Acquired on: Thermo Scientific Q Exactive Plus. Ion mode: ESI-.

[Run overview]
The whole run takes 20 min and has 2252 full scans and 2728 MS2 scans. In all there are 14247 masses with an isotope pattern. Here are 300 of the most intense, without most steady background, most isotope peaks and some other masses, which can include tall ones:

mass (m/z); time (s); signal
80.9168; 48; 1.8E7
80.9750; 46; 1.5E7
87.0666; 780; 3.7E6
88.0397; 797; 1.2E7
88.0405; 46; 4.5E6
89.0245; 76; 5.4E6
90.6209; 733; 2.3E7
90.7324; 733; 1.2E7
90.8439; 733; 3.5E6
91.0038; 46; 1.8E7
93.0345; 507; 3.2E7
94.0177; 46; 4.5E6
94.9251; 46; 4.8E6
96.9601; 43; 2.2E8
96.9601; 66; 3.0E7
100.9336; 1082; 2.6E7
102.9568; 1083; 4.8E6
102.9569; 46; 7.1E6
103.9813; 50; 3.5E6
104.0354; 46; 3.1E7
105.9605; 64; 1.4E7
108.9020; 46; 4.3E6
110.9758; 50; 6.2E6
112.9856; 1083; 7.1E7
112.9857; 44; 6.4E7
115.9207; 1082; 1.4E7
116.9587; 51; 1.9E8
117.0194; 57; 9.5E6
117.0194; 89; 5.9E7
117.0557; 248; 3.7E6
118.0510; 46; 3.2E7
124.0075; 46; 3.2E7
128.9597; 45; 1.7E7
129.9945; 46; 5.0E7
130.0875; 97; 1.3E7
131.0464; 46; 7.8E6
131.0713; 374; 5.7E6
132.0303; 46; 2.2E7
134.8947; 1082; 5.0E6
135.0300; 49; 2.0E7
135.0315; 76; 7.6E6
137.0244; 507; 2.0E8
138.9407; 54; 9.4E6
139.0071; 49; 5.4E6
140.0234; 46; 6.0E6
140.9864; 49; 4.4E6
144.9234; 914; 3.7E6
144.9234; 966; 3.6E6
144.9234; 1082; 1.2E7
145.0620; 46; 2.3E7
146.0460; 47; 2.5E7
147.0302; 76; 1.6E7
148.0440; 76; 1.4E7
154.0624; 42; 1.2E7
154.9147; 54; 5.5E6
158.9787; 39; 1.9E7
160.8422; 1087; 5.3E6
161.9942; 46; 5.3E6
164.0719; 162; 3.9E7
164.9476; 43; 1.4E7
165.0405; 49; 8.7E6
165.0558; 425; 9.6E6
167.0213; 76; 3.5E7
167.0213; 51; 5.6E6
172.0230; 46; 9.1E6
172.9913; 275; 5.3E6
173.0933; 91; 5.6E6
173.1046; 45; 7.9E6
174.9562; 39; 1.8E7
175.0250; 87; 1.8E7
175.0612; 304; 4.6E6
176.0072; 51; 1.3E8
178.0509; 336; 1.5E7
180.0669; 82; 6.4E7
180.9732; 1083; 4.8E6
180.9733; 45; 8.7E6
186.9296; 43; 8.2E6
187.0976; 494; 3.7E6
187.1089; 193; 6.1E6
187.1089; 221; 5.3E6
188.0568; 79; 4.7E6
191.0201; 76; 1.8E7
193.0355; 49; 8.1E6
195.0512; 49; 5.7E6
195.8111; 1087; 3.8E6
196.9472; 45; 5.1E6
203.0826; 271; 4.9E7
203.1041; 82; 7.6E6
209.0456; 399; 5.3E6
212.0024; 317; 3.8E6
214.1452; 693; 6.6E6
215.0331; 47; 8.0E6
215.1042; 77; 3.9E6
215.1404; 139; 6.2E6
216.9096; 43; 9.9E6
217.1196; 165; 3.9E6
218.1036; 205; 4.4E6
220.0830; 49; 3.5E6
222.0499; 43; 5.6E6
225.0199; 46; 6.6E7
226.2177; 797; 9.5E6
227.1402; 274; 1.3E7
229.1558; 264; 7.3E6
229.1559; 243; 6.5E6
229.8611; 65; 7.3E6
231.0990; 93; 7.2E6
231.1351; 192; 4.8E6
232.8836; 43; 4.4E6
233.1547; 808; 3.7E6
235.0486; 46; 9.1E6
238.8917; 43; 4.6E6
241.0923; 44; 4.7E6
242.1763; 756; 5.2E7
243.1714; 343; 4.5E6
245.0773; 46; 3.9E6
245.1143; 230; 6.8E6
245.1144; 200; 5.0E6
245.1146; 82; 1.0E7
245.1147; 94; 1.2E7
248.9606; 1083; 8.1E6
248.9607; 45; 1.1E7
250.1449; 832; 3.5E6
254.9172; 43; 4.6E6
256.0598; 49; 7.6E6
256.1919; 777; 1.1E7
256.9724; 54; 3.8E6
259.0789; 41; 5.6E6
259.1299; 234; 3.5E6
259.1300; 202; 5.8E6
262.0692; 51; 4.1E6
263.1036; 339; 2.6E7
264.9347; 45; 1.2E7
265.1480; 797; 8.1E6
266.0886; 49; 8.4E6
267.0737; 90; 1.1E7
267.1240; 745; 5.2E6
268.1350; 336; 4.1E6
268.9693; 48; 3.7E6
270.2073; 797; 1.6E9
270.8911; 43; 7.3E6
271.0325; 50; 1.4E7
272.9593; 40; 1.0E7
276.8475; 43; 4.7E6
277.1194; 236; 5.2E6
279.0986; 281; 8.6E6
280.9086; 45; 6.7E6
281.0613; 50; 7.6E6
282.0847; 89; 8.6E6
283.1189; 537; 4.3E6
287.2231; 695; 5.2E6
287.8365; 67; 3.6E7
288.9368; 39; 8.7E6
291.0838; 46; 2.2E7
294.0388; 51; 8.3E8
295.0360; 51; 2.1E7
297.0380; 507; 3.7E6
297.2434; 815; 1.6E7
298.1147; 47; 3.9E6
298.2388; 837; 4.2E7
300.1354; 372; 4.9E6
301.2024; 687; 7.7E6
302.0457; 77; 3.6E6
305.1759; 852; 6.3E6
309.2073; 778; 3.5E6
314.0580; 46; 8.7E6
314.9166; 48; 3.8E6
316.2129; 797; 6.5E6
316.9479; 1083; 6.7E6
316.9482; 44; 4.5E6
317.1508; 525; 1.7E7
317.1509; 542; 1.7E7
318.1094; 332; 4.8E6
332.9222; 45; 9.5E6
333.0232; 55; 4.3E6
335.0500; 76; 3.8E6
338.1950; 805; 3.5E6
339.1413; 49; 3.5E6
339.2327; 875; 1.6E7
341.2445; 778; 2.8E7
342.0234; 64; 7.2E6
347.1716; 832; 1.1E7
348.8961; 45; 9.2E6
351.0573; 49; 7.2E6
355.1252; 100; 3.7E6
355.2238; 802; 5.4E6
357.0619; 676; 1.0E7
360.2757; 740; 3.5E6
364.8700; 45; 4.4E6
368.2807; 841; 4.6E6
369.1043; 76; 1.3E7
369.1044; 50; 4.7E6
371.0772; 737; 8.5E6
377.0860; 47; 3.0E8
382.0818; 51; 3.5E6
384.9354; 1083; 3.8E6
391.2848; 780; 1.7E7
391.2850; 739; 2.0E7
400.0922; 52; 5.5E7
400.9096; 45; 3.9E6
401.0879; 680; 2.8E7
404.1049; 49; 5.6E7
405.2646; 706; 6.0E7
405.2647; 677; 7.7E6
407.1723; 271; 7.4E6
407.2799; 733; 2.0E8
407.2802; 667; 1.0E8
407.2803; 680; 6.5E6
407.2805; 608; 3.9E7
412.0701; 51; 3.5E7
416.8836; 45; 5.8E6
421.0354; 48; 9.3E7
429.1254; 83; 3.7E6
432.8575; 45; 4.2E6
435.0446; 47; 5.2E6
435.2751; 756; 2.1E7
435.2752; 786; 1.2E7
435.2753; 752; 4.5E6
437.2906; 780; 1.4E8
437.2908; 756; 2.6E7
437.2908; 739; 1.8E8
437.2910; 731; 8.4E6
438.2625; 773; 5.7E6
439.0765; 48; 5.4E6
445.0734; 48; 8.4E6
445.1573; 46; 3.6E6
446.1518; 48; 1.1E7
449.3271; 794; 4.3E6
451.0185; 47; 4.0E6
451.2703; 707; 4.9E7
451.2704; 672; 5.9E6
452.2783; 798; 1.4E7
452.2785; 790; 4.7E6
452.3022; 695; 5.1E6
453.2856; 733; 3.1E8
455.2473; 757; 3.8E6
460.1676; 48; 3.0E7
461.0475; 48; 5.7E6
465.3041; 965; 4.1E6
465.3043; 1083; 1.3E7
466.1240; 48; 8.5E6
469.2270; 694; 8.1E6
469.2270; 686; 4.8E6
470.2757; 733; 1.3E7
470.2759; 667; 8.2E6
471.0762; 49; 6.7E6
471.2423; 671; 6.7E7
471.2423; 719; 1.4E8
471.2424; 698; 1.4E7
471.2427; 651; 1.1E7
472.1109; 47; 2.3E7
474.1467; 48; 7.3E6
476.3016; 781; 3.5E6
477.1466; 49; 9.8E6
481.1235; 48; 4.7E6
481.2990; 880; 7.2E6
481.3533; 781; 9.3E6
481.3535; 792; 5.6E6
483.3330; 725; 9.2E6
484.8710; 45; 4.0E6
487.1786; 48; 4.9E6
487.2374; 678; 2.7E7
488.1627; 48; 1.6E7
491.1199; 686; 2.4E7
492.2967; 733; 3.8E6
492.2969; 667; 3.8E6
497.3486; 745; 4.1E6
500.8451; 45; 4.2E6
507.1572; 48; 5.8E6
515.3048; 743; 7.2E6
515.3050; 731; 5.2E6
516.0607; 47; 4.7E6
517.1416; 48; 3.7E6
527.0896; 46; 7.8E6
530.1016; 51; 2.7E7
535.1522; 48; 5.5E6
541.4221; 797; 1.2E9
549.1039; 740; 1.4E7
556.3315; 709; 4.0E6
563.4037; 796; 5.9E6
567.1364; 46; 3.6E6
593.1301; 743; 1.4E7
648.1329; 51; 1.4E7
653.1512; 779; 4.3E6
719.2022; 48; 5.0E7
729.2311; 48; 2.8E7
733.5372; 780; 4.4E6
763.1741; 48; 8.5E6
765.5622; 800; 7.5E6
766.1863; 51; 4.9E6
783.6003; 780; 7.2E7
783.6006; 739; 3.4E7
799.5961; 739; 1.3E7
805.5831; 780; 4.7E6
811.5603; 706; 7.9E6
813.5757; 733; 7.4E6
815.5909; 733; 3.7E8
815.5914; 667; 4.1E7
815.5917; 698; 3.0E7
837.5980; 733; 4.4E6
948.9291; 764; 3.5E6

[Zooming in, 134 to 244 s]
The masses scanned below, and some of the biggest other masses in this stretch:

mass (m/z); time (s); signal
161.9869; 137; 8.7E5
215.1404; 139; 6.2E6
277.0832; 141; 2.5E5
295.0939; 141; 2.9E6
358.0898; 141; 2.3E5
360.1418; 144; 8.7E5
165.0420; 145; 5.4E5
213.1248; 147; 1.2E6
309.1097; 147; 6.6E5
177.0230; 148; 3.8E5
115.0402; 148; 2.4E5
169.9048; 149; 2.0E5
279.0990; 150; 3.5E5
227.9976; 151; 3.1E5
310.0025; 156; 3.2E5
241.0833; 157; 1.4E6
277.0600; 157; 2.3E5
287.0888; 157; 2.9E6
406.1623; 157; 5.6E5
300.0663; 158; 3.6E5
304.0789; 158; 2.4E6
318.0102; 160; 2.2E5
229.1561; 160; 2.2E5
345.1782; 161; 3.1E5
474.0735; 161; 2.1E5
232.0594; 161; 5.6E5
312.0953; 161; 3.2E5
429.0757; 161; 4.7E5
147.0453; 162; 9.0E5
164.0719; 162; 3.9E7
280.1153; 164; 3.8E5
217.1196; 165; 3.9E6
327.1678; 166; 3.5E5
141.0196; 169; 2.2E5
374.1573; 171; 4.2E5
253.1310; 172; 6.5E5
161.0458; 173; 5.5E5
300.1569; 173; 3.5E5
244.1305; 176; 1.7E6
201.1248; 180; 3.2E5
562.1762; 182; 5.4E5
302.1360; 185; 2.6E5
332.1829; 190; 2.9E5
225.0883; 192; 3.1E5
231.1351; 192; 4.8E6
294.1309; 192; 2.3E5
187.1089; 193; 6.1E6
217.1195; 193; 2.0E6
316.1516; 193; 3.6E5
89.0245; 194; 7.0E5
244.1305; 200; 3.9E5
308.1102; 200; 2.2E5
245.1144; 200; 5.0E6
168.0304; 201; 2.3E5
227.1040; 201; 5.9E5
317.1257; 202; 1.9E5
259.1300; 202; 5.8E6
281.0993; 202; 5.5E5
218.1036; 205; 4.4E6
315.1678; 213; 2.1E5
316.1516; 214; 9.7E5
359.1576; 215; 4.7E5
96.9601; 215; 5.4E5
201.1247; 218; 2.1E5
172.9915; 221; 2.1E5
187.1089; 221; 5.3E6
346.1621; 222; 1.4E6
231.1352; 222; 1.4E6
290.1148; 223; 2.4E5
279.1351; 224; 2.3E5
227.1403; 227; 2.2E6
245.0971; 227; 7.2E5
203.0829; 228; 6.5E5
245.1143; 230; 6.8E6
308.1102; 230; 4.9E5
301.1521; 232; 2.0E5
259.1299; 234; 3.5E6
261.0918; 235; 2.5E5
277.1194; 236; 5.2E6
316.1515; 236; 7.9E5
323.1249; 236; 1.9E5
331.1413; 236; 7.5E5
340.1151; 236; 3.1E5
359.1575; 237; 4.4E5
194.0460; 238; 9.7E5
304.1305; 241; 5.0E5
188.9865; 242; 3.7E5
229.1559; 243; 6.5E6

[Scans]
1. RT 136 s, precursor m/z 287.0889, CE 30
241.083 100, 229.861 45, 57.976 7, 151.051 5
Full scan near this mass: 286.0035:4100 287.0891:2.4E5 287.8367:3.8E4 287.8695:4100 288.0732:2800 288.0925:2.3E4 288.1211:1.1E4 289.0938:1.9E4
Peaks explained: 241.083 C10H13N2O5-, 151.051 C7H7N2O2-. Composition C11H15N2O7-; not identified further. (p = 0.92)

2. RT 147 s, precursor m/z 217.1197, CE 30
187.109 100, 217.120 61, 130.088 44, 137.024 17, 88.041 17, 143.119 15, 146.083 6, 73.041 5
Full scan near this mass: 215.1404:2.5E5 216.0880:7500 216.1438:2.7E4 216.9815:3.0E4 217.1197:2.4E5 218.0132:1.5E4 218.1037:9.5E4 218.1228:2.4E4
Fragment formulas: 187.109 C8H15N2O3-, 130.088 C6H12NO2-. Composition C9H17N2O4-; not identified further. (p = 1.00) Class: Carboxylic acids and derivatives.

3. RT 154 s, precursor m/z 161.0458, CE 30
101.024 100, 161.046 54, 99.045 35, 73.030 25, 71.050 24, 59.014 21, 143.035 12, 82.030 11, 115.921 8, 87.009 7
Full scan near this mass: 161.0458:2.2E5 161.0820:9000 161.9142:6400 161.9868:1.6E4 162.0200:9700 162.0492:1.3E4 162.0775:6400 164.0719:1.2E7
Assigned product ions: 101.024 C4H5O3-, 99.045 C5H7O2-, 73.030 C3H5O2-. Composition C6H9O5-; not identified further. (p = 1.00)

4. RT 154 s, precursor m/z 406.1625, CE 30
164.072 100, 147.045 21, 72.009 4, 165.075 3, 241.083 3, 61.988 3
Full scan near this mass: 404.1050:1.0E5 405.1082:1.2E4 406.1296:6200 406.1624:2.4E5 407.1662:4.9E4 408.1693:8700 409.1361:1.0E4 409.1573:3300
Peaks explained: 164.072 C9H10NO2-, 147.045 C9H7O2-. Best formula C19H25N3O7 as [M-H]-; not identified further.

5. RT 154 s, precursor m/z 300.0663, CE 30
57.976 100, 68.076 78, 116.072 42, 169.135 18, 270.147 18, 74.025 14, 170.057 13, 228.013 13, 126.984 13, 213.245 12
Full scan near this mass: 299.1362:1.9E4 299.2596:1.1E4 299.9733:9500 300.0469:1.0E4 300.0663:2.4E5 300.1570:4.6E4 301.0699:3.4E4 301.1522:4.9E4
No formula scored well. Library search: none.

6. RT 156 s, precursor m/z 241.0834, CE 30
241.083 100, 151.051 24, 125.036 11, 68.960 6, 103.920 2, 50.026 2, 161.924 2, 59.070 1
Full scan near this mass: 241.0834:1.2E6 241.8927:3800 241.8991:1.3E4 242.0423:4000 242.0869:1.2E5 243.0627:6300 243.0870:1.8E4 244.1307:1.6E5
This mass peaks at the same time as that of scan 1, and the two masses fit one molecule, C10H14N2O5, as [M+HCOO]- there and [M-H]- here. Assigned product ions: 151.051 C7H7N2O2-, 125.036 C5H5N2O2-. Tentatively Thymidine, Cc1cn(C2CC(O)C(CO)O2)c(=O)[nH]c1=O (C10H14N2O5, [M-H]-). (p = 0.61).
Ranked candidates for C10H14N2O5 [M-H]-:
  0.61 Thymidine, Cc1cn(C2CC(O)C(CO)O2)c(=O)[nH]c1=O
  0.06 CC=C1C(=O)NC(=O)N1C1CC(O)C(CO)O1
  0.06 Cc1c[nH]c(=O)n(C2CC(O)C(CO)O2)c1=O
  0.04 Cc1cn(C2COC(CO)OC2)c(=O)[nH]c1=O
  0.23 none of these

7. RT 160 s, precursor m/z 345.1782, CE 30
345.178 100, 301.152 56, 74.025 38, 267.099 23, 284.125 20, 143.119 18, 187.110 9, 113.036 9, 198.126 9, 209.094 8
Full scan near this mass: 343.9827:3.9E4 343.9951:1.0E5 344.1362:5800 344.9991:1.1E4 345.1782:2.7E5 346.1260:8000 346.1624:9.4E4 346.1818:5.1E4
Assigned product ions: 301.152 C12H21N4O5-, 284.125 C12H18N3O5-, 267.099 C12H15N2O5-, 143.119 C7H15N2O-, 113.036 C4H5N2O2-, 74.025 C2H4NO2-. Ion C14H25N4O6-, likely [M-H]- of C14H26N4O6; structure open. (p = 0.99). Class: Polypeptides.
Ranked candidates for C14H26N4O6 [M-H]-:
  0.07 Asn-Ile-Thr, CCC(C)C(NC(=O)C(N)CC(N)=O)C(=O)NC(C(=O)O)C(C)O
  0.06 Asn-Leu-Thr, CC(C)CC(NC(=O)C(N)CC(N)=O)C(=O)NC(C(=O)O)C(C)O
  0.87 none of these

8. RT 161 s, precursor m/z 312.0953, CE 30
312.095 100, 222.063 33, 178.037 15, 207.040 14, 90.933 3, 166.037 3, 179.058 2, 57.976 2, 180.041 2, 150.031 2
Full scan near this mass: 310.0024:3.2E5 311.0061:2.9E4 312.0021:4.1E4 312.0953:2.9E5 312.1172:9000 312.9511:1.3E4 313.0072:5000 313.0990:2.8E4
Assigned product ions: 222.063 C8H8N5O3-, 207.040 C9H7N2O4-, 178.037 C6H4N5O2-. Composition C11H14N5O6-; not identified further. (p = 0.99) Class: Purine nucleosides.

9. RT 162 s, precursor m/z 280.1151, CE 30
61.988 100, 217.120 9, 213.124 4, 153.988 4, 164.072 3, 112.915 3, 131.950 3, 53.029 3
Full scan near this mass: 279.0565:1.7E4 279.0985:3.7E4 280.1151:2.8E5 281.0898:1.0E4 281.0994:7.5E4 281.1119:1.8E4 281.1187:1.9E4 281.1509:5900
Ion formula probably C9H18N3O7-. (p = 0.51)

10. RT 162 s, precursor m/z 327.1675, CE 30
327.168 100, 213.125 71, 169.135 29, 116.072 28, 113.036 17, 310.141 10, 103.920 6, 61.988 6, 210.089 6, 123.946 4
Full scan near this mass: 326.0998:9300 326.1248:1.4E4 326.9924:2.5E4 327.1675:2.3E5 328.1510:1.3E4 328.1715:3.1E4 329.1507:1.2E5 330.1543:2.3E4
Peaks explained: 310.141 C14H20N3O5-, 213.125 C10H17N2O3-, 210.089 C9H12N3O3-, 169.135 C9H17N2O-, 116.072 C5H10NO2-, 113.036 C4H5N2O2-. Ion formula probably C14H23N4O5-. (p = 0.85)

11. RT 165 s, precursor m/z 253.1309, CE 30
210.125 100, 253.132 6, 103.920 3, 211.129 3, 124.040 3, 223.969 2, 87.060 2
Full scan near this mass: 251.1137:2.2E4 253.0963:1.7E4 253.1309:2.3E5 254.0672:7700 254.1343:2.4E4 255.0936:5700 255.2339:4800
Ion C11H17N4O3-, likely [M-H]- of C11H18N4O3; structure open. (p = 0.97).
Ranked candidates for C11H18N4O3 [M-H]-:
  0.07 NC(=O)CN1CCC(NC(=O)C2CCCN2)C1=O
  0.03 NC(=O)NCCCC1NC(=O)C2CCCN2C1=O (in silico)
  0.90 none of these

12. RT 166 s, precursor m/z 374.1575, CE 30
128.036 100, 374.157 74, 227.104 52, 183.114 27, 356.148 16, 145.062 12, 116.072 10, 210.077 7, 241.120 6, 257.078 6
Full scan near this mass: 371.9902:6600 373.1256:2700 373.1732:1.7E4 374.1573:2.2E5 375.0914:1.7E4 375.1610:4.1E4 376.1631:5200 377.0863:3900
Ion C15H24N3O8-, likely [M-H]- of C15H25N3O8; structure open. (p = 0.95) Class: Carboxylic acids and derivatives.

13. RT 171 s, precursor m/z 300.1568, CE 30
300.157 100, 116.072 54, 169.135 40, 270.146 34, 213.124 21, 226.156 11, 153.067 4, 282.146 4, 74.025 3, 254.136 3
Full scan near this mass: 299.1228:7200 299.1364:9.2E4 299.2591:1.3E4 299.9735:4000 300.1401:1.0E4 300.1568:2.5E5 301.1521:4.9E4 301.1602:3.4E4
Precursor loses CH2O to 270.146, C2H2O3 to 226.156. Peaks explained: 270.146 C12H20N3O4-, 169.135 C9H17N2O-, 116.072 C5H10NO2-. [M-H]- of C13H23N3O5; probably Ser-Pro-Val, CC(C)C(NC(=O)C1CCCN1C(=O)C(N)CO)C(=O)O or a near isomer. (p = 0.71)

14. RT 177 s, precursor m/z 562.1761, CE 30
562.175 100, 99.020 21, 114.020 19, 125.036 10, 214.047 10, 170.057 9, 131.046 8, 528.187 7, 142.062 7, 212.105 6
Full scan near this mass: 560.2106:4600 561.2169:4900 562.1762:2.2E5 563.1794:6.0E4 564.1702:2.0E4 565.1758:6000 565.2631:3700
Precursor loses H2S to 528.187. No formula scored well. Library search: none.

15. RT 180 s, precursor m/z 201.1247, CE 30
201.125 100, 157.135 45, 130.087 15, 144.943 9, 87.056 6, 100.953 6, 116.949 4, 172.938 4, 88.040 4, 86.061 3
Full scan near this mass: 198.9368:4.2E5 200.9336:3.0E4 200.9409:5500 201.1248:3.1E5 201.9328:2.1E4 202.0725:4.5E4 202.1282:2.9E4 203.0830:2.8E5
Peaks explained: 157.135 C8H17N2O-, 130.087 C6H12NO2-, 88.040 C3H6NO2-, 87.056 C3H7N2O-. Ion C9H17N2O3-, likely [M-H]- of C9H18N2O3; structure open. (p = 1.00). Class: Carboxylic acids and derivatives.
Ranked candidates for C9H18N2O3 [M-H]-:
  0.16 Ala-Ile, CCC(C)C(NC(=O)C(C)N)C(=O)O
  0.13 Ala-Leu, CC(C)CC(NC(=O)C(C)N)C(=O)O
  0.71 none of these

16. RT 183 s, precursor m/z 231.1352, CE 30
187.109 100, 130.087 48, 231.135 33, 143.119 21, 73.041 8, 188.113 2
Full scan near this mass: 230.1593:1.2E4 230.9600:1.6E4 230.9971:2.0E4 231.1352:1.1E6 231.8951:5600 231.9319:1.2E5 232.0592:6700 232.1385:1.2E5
Fragment formulas: 187.109 C8H15N2O3-, 143.119 C7H15N2O-, 130.087 C6H12NO2-, 73.041 C2H5N2O-. Ion C10H19N2O4-, likely [M-H]- of C10H20N2O4; structure open. (p = 1.00)

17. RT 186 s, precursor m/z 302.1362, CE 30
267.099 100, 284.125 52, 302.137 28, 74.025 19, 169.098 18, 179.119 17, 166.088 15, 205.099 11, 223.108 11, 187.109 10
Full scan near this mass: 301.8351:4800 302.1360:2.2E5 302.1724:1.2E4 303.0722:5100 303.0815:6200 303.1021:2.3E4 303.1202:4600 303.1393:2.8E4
Assigned product ions: 284.125 C12H18N3O5-, 267.099 C12H15N2O5-, 169.098 C8H13N2O2-, 74.025 C2H4NO2-. Ion C12H20N3O6-, likely [M-H]- of C12H21N3O6; structure open. (p = 0.97).
Ranked candidates for C12H21N3O6 [M-H]-:
  0.16 Asp-Leu-Gly, CC(C)CC(NC(=O)C(N)CC(=O)O)C(=O)NCC(=O)O
  0.07 Asp-Ile-Gly, CCC(C)C(NC(=O)C(N)CC(=O)O)C(=O)NCC(=O)O
  0.77 none of these

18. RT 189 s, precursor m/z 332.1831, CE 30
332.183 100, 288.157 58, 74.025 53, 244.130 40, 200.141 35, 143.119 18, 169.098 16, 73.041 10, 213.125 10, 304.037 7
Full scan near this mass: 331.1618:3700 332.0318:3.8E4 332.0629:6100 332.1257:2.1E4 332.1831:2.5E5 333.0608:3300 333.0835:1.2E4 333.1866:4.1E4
Assigned ions: 288.157 C12H22N3O5-, 244.130 C10H18N3O4-, 200.141 C9H18N3O2-, 74.025 C2H4NO2-. Ion C14H26N3O6-, likely [M-H]- of C14H27N3O6; structure open. (p = 0.98)

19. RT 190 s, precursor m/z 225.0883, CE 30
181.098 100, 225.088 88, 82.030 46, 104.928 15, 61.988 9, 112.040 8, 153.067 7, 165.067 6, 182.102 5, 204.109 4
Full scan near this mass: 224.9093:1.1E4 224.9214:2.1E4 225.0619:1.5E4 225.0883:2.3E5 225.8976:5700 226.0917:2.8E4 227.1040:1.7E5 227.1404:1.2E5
Fragment formulas: 181.098 C9H13N2O2-, 82.030 C4H4NO-. Ion C10H13N2O4-, likely [M-H]- of C10H14N2O4; structure open. (p = 0.98).
Ranked candidates for C10H14N2O4 [M-H]-:
  0.48 Cyclo(Pro-Glu), O=C(O)CCC1NC(=O)C2CCCN2C1=O
  0.09 O=C(O)C1CCC(=O)N1C(=O)C1CCCN1
  0.07 PyroGlu-Pro, O=C1CCC(C(=O)N2CCCC2C(=O)O)N1
  0.04 3-(1-cyclobutyl-2,5-dioxoimidazolidin-4-yl)propanoic acid, O=C(O)CCC1NC(=O)N(C2CCC2)C1=O
  0.32 none of these

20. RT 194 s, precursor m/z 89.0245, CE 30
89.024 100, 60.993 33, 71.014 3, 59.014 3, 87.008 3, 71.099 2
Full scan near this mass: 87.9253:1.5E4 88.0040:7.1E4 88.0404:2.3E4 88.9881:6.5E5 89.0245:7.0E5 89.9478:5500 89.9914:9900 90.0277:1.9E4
Precursor loses C2H4 to 60.993. Assigned ions: 71.014 C3H3O2-, 60.993 CHO3-, 59.014 C2H3O2-. [M-H]- of C3H6O3; probably Dihydroxyacetone, O=C(CO)CO or a near isomer. (p = 0.72).
Ranked candidates for C3H6O3 [M-H]-:
  0.18 Dihydroxyacetone, O=C(CO)CO
  0.15 Lactic acid, CC(O)C(=O)O
  0.07 3-hydroxypropionic acid, O=C(O)CCO
  0.60 none of these

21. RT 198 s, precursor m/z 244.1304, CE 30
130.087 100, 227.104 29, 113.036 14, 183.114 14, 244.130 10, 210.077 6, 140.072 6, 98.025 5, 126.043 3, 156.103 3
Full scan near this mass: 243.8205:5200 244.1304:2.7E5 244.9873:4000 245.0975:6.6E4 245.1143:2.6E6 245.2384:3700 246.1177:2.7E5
Ion C10H18N3O4-, likely [M-H]- of C10H19N3O4; structure open. (p = 0.99). Class: Carboxylic acids and derivatives.
Ranked candidates for C10H19N3O4 [M-H]-:
  0.08 Asparaginyl-Isoleucine, CCC(C)C(NC(=O)C(N)CC(N)=O)C(=O)O
  0.03 Asn-Leu, CC(C)CC(NC(=O)C(N)CC(N)=O)C(=O)O
  0.89 none of these

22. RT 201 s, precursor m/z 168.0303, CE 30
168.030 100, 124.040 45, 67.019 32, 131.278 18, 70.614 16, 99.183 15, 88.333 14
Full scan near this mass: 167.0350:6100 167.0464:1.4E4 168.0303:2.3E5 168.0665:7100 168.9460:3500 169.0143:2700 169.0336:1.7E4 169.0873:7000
Precursor loses CO2 to 124.040. Assigned ions: 124.040 C6H6NO2-, 67.019 C4H3O-. Composition C7H6NO4-; not identified further. (p = 1.00) Class: Carboxylic acids and derivatives.

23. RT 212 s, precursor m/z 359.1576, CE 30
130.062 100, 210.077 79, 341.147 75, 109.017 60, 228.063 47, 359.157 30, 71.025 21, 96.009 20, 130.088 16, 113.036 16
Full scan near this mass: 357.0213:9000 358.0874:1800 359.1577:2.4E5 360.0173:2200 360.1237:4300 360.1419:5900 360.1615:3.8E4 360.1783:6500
Fragment formulas: 341.147 C14H21N4O6-, 210.077 C10H12NO4-, 130.062 C4H8N3O2-. Ion C14H23N4O7-, likely [M-H]- of C14H24N4O7; structure open. (p = 0.99). Class: Polypeptides.
Ranked candidates for C14H24N4O7 [M-H]-:
  0.07 Asn-Asp-Ile, CCC(C)C(NC(=O)C(CC(=O)O)NC(=O)C(N)CC(N)=O)C(=O)O
  0.04 Asn-Asp-Leu, CC(C)CC(NC(=O)C(CC(=O)O)NC(=O)C(N)CC(N)=O)C(=O)O
  0.89 none of these

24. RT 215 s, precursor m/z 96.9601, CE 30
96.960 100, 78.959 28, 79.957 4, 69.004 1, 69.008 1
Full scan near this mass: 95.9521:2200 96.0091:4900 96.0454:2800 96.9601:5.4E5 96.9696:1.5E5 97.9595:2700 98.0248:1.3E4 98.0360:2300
Reads as inorganic or metal-containing ion. (p = 0.65)

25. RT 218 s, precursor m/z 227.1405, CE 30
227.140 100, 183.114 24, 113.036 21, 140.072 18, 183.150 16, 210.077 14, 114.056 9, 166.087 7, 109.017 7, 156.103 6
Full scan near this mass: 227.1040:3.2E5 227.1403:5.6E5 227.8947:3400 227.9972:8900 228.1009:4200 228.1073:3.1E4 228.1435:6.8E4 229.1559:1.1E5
Assigned product ions: 183.114 C9H15N2O2-, 113.036 C4H5N2O2-. Ion C11H19N2O3-, likely [M-H]- of C11H20N2O3; structure open. (p = 0.98). Class: Carboxylic acids and derivatives.
Ranked candidates for C11H20N2O3 [M-H]-:
  0.23 Leucylproline, CC(C)CC(N)C(=O)N1CCCC1C(=O)O
  0.08 H-Ile-Pro-OH, CCC(C)C(N)C(=O)N1CCCC1C(=O)O
  0.69 none of these

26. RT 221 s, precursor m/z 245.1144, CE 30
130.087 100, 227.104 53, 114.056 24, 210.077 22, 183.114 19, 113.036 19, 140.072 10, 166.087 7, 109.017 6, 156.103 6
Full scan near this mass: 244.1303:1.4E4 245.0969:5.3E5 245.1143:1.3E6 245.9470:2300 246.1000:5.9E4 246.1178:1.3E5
Peaks explained: 227.104 C10H15N2O4-, 130.087 C6H12NO2-, 114.056 C5H8NO2-. Ion C10H17N2O5-, likely [M-H]- of C10H18N2O5; structure open. (p = 0.99).
Ranked candidates for C10H18N2O5 [M-H]-:
  0.16 aspartylleucine, CC(C)CC(NC(=O)C(N)CC(=O)O)C(=O)O
  0.14 Asp-Ile, CCC(C)C(NC(=O)C(N)CC(=O)O)C(=O)O
  0.70 none of these

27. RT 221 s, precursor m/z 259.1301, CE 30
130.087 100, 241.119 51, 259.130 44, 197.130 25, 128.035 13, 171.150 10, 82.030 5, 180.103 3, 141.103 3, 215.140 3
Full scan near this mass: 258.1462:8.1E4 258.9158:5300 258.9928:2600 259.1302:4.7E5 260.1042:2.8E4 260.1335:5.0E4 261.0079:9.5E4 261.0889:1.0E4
Assigned ions: 241.119 C11H17N2O4-, 197.130 C10H17N2O2-, 171.150 C9H19N2O-, 130.087 C6H12NO2-, 128.035 C5H6NO3-, 82.030 C4H4NO-. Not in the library, but it fragments like 2-(3-carboxypropanoylamino)-3-methylpentanoic acid (CCC(C)C(N=C(O)CCC(=O)O)C(=O)O) offset by +29.0265 = +CH3N. (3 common, 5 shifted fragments) That gives C11H20N2O5 ([M-H]-). The link is tentative.

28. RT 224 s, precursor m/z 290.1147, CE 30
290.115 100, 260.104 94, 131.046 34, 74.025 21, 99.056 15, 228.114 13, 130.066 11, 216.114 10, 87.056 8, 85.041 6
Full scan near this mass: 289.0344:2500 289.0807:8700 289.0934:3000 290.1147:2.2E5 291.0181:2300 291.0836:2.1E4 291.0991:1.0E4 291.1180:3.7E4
Fragments: 260.104 C13H14N3O3-, 131.046 C4H7N2O3-, 99.056 C4H7N2O-, 74.025 C2H4NO2-. Ion C14H16N3O4-, likely [M-H]- of C14H17N3O4; structure open. (p = 0.81).
Ranked candidates for C14H17N3O4 [M-H]-:
  0.35 Trp-Ser, NC(Cc1c[nH]c2ccccc12)C(=O)NC(CO)C(=O)O
  0.15 NC(CO)C(=O)NC(Cc1c[nH]c2ccccc12)C(=O)O
  0.50 none of these

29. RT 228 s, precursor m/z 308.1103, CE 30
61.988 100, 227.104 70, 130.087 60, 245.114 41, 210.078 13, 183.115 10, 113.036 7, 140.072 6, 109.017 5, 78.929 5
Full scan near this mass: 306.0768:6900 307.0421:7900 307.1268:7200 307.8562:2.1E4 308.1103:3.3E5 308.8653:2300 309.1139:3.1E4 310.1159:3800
Elutes with scan 26, and together they fit one molecule, C10H18N2O5, as [M-H]- there and [M+NO3]- here. So this ion is probably C10H18N3O8-.

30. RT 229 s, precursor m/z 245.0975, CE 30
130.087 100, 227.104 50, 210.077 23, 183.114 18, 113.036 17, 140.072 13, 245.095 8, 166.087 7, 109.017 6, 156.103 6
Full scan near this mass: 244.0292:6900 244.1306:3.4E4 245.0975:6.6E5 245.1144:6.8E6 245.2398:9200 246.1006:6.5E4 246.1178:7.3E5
No formula scored well. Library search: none. The spectrum may be mixed.

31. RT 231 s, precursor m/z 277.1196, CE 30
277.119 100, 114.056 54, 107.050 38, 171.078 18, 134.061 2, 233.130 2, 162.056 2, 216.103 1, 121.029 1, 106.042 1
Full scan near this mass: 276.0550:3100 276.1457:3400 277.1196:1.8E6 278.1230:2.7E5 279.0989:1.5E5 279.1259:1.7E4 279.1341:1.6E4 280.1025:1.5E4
Peaks explained: 233.130 C13H17N2O2-, 171.078 C7H11N2O3-, 134.061 C8H8NO-, 114.056 C5H8NO2-, 107.050 C7H7O-. [M-H]- of C14H18N2O4; probably tyrosyl-proline, NC(Cc1ccc(O)cc1)C(=O)N1CCCC1C(=O)O or a near isomer. (p = 0.89) Class: Carboxylic acids and derivatives.

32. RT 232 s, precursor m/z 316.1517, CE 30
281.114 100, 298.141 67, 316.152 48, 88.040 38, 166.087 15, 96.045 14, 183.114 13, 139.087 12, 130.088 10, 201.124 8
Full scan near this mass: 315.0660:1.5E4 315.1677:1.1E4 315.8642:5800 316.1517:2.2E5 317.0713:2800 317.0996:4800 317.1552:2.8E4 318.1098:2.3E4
Fragment formulas: 298.141 C13H20N3O5-, 281.114 C13H17N2O5-, 183.114 C9H15N2O2-, 166.087 C9H12NO2-, 96.045 C5H6NO-, 88.040 C3H6NO2-. Ion C13H22N3O6-, likely [M-H]- of C13H23N3O6; structure open. (p = 0.98)

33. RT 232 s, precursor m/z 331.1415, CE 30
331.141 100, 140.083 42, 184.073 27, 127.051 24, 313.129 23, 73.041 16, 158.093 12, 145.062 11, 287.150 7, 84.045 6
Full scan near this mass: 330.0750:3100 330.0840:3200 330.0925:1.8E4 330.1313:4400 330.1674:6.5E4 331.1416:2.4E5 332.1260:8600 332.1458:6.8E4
Precursor loses H2O to 313.129. Fragments: 184.073 C7H10N3O3-, 140.083 C6H10N3O-. [M-H]- of C16H20N4O4; probably tryptophylglutamine, NC(=O)CCC(NC(=O)C(N)Cc1c[nH]c2ccccc12)C(=O)O or a near isomer. (p = 0.80)

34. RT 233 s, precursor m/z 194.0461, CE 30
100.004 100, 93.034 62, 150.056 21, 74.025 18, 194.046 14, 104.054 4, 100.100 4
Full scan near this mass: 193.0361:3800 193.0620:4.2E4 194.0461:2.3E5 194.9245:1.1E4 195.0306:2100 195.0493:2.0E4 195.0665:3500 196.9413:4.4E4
Fragments: 150.056 C8H8NO2-, 100.004 C3H2NO3-, 93.034 C6H5O-, 74.025 C2H4NO2-. Composition C9H8NO4-; not identified further. (p = 1.00) Class: Carboxylic acids and derivatives.

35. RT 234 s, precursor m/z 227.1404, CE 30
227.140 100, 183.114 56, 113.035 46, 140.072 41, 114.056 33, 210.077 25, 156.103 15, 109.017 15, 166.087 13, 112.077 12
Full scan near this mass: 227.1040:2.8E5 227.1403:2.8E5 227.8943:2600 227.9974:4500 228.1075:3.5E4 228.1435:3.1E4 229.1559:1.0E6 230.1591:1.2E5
Fragment formulas: 183.114 C9H15N2O2-, 166.087 C9H12NO2-, 156.103 C8H14NO2-, 140.072 C7H10NO2-, 114.056 C5H8NO2-, 113.035 C4H5N2O2-. Ion C11H19N2O3-, likely [M-H]- of C11H20N2O3; structure open. (p = 0.99). Class: Carboxylic acids and derivatives.
Ranked candidates for C11H20N2O3 [M-H]-:
  0.23 Leucylproline, CC(C)CC(N)C(=O)N1CCCC1C(=O)O
  0.08 H-Ile-Pro-OH, CCC(C)C(N)C(=O)N1CCCC1C(=O)O
  0.69 none of these

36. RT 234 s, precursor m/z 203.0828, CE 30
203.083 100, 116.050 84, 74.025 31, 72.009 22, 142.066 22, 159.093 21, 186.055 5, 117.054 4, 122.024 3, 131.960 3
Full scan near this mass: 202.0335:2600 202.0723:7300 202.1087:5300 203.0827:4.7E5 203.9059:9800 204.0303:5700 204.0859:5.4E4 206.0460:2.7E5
Characteristic ions: 74.025 glycinate. Putatively Tryptophan (C11H12N2O2, [M-H]-): C(N)(Cc1c[nH]c2ccccc12)C(=O)O Stereochemistry is not determined. Compound class: Organoheterocyclic compounds > Indoles and derivatives.

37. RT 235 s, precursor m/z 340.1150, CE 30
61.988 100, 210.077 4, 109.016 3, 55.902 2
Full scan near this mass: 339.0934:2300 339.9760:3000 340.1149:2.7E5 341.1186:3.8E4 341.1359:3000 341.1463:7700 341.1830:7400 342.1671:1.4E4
Elutes with scan 31, and together they fit one molecule, C14H18N2O4, as [M-H]- there and [M+NO3]- here. From this scan alone: Ion formula probably C15H20N3O4S-. (p = 0.89) Class: Carboxylic acids and derivatives. What was isolated is the M+2 isotope of that ion.

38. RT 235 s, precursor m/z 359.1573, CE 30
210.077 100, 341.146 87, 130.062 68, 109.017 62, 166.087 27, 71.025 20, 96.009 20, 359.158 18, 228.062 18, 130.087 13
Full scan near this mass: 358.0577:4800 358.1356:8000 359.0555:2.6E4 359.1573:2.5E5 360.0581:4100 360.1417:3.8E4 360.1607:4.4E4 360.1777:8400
Fragment formulas: 341.146 C14H21N4O6-, 210.077 C10H12NO4-. Ion C14H23N4O7-, likely [M-H]- of C14H24N4O7; structure open. (p = 0.99). Class: Polypeptides.
Ranked candidates for C14H24N4O7 [M-H]-:
  0.07 Asn-Asp-Ile, CCC(C)C(NC(=O)C(CC(=O)O)NC(=O)C(N)CC(N)=O)C(=O)O
  0.04 Asn-Asp-Leu, CC(C)CC(NC(=O)C(CC(=O)O)NC(=O)C(N)CC(N)=O)C(=O)O
  0.89 none of these

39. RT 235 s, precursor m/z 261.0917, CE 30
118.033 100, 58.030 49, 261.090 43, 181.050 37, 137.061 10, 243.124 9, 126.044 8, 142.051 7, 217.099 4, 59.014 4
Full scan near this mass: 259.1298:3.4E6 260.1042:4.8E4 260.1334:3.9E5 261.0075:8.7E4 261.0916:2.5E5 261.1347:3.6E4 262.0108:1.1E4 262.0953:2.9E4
Peaks explained: 181.050 C9H9O4-, 137.061 C8H9O2-, 118.033 C4H8NOS-, 58.030 C2H4NO-. Ion C10H17N2O4S-, likely [M-H]- of C10H18N2O4S; structure open. (p = 0.80). Class: Carboxylic acids and derivatives.
Ranked candidates for C10H18N2O4S [M-H]-:
  0.11 CCNC(=O)CSCCC(NC(C)=O)C(=O)O
  0.05 CC(=O)NC(CCSCC(=O)N(C)C)C(=O)O
  0.04 N-acetyl-methionyl-alanine, CSCCC(NC(C)=O)C(=O)NC(C)C(=O)O
  0.80 none of these

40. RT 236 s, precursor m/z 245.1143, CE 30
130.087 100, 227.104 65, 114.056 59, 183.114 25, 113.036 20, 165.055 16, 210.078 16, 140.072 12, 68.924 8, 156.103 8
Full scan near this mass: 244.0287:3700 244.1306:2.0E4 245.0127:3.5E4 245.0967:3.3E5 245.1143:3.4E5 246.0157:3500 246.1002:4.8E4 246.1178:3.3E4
Peaks explained: 227.104 C10H15N2O4-, 130.087 C6H12NO2-, 114.056 C5H8NO2-. Ion C10H17N2O5-, likely [M-H]- of C10H18N2O5; structure open. (p = 0.96).
Ranked candidates for C10H18N2O5 [M-H]-:
  0.16 aspartylleucine, CC(C)CC(NC(=O)C(N)CC(=O)O)C(=O)O
  0.14 Asp-Ile, CCC(C)C(NC(=O)C(N)CC(=O)O)C(=O)O
  0.70 none of these

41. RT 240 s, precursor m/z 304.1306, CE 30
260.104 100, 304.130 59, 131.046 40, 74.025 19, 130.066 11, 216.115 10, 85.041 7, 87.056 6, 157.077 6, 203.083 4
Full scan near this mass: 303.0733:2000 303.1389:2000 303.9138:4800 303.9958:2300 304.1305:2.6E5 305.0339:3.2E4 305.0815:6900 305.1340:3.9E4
Fragments: 260.104 C13H14N3O3-, 131.046 C4H7N2O3-. Tentatively Thr-Trp, CC(O)C(N)C(=O)NC(Cc1c[nH]c2ccccc12)C(=O)O or a related isomer (C15H19N3O4, [M-H]-). (p = 0.52). Class: Carboxylic acids and derivatives.
Ranked candidates for C15H19N3O4 [M-H]-:
  0.38 Thr-Trp, CC(O)C(N)C(=O)NC(Cc1c[nH]c2ccccc12)C(=O)O
  0.62 none of these

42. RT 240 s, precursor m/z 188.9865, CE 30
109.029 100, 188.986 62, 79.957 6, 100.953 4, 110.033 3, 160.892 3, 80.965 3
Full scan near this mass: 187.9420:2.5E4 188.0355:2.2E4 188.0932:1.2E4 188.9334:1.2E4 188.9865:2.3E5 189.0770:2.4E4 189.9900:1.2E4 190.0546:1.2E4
Ion C6H5O5S-, likely [M-H]- of C6H6O5S; structure open. (p = 1.00).
Ranked candidates for C6H6O5S [M-H]-:
  0.14 Pyrocatechol sulfate, O=S(=O)(O)Oc1ccccc1O
  0.08 resorcinol sulfate, O=S(=O)(O)Oc1cccc(O)c1
  0.04 Quinol sulfate, O=S(=O)(O)Oc1ccc(O)cc1
  0.74 none of these

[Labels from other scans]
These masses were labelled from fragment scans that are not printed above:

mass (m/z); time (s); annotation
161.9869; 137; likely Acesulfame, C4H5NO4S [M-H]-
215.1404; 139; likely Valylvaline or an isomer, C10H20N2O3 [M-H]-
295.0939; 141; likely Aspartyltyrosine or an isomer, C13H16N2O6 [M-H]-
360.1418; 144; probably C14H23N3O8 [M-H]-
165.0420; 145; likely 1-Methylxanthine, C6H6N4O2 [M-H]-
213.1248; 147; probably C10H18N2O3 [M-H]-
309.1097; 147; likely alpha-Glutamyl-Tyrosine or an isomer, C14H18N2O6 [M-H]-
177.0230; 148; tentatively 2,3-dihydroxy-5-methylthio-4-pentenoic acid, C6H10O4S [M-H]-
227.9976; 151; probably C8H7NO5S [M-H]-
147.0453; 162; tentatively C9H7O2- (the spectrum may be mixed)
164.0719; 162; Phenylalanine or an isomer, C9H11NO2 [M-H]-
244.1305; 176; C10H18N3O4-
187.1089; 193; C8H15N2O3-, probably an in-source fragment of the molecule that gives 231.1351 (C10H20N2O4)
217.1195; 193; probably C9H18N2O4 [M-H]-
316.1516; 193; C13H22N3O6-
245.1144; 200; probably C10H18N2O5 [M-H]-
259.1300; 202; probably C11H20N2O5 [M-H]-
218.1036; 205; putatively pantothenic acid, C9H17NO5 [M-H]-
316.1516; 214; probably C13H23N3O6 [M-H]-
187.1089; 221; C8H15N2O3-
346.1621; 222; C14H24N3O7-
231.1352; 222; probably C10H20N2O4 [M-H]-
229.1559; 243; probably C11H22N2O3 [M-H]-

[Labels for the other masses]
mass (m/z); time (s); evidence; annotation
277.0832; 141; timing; probably [M-H-H2O]- of the molecule that gives 295.0939 (likely Aspartyltyrosine or an isomer)
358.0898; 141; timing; probably [M+NO3]- of the molecule that gives 295.0939 (likely Aspartyltyrosine or an isomer)
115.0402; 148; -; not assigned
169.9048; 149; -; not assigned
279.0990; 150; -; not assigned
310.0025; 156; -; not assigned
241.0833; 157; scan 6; tentatively Thymidine, C10H14N2O5 [M-H]-
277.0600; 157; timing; probably [M+Cl]- of the molecule that gives 241.0833 (tentatively Thymidine)
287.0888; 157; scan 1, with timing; probably [M+HCOO]- of the molecule that gives 241.0833 (tentatively Thymidine)
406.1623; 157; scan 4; probably C19H25N3O7 [M-H]-
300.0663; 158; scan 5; not assigned
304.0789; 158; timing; probably [M+NO3]- of the molecule that gives 241.0833 (tentatively Thymidine)
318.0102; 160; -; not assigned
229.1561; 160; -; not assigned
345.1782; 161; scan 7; probably C14H26N4O6 [M-H]-
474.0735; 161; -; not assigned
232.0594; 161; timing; probably [M-H+HCOONa]- of the molecule that gives 164.0719 (Phenylalanine or an isomer)
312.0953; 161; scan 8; C11H14N5O6-
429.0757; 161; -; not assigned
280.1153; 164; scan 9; tentatively C9H18N3O7-
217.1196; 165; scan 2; C9H17N2O4-
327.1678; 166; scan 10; tentatively C14H23N4O5-
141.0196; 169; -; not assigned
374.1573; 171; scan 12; probably C15H25N3O8 [M-H]-
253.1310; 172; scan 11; probably C11H18N4O3 [M-H]-
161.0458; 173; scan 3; C6H9O5-
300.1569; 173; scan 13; likely Ser-Pro-Val or an isomer, C13H23N3O5 [M-H]-
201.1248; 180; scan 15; probably C9H18N2O3 [M-H]-
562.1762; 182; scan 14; not assigned
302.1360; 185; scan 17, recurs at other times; probably C12H21N3O6 [M-H]- (perhaps background, or a peak's tail)
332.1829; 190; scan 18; probably C14H27N3O6 [M-H]-
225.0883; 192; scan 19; probably C10H14N2O4 [M-H]-
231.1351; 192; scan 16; probably C10H20N2O4 [M-H]-
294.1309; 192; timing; probably [M+NO3]- of the molecule that gives 231.1351 (C10H20N2O4)
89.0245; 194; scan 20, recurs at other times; likely Dihydroxyacetone or an isomer, C3H6O3 [M-H]- (perhaps background, or a peak's tail)
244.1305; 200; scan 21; probably C10H19N3O4 [M-H]-
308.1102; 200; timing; probably [M+NO3]- of the molecule that gives 245.1144 (C10H18N2O5)
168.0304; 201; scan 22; C7H6NO4-
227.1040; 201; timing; probably an in-source fragment of the molecule that gives 244.1305 (C10H19N3O4)
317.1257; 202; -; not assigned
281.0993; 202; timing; probably [M+NO3]- of the molecule that gives 218.1036 (putatively pantothenic acid)
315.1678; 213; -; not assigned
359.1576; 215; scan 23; probably C14H24N4O7 [M-H]-
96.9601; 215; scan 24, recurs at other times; probably an inorganic or metal-containing ion (perhaps background, or a peak's tail)
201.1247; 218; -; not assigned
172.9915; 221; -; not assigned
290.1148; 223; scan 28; probably C14H17N3O4 [M-H]-
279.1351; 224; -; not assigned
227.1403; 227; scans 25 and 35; probably C11H20N2O3 [M-H]-
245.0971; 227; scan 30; not assigned
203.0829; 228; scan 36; putatively Tryptophan, C11H12N2O2 [M-H]-
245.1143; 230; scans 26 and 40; probably C10H18N2O5 [M-H]-
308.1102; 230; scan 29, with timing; probably [M+NO3]- of the molecule that gives 245.1143 (C10H18N2O5)
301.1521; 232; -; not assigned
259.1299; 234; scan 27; probably C11H20N2O5 [M-H]-
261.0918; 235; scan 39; probably C10H18N2O4S [M-H]-
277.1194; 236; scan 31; likely tyrosyl-proline or an isomer, C14H18N2O4 [M-H]-
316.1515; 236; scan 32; probably C13H23N3O6 [M-H]-
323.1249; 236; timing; probably [M+HCOO]- of the molecule that gives 277.1194 (likely tyrosyl-proline or an isomer)
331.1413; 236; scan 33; likely tryptophylglutamine or an isomer, C16H20N4O4 [M-H]-
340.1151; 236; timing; probably [M+NO3]- of the molecule that gives 277.1194 (likely tyrosyl-proline or an isomer)
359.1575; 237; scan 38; probably C14H24N4O7 [M-H]-
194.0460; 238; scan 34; C9H8NO4-
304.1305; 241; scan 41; tentatively Thr-Trp or an isomer, C15H19N3O4 [M-H]-
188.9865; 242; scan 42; probably C6H6O5S [M-H]-

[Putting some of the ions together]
- At 141 s, 3 masses probably come from one molecule, likely Aspartyltyrosine or an isomer (C13H16N2O6): 295.0939 [M-H]-, 358.0898 [M+NO3]- and 277.0832 [M-H-H2O]-.
- At 157 s, 4 masses probably come from one molecule, tentatively Thymidine (C10H14N2O5): 241.0833 [M-H]-, 287.0888 [M+HCOO]-, 277.0600 [M+Cl]- and 304.0789 [M+NO3]-.
- At 162 s, 2 masses probably come from one molecule, Phenylalanine or an isomer (C9H11NO2): 164.0719 [M-H]- and 232.0594 [M-H+HCOONa]-.
- At 192 s, 3 masses probably come from one molecule, C10H20N2O4: 231.1351 [M-H]-, 294.1309 [M+NO3]- and 187.1089 fragment.
- At 200 s, 2 masses probably come from one molecule, C10H19N3O4: 244.1305 [M-H]- and 227.1040 fragment.
- At 200 s, 2 masses probably come from one molecule, C10H18N2O5: 245.1144 [M-H]- and 308.1102 [M+NO3]-.
- At 205 s, 2 masses probably come from one molecule, putatively pantothenic acid (C9H17NO5): 218.1036 [M-H]- and 281.0993 [M+NO3]-.
- At 230 s, 2 masses probably come from one molecule, C10H18N2O5: 245.1143 [M-H]- and 308.1102 [M+NO3]-.
- At 236 s, 3 masses probably come from one molecule, likely tyrosyl-proline or an isomer (C14H18N2O4): 277.1194 [M-H]-, 323.1249 [M+HCOO]- and 340.1151 [M+NO3]-.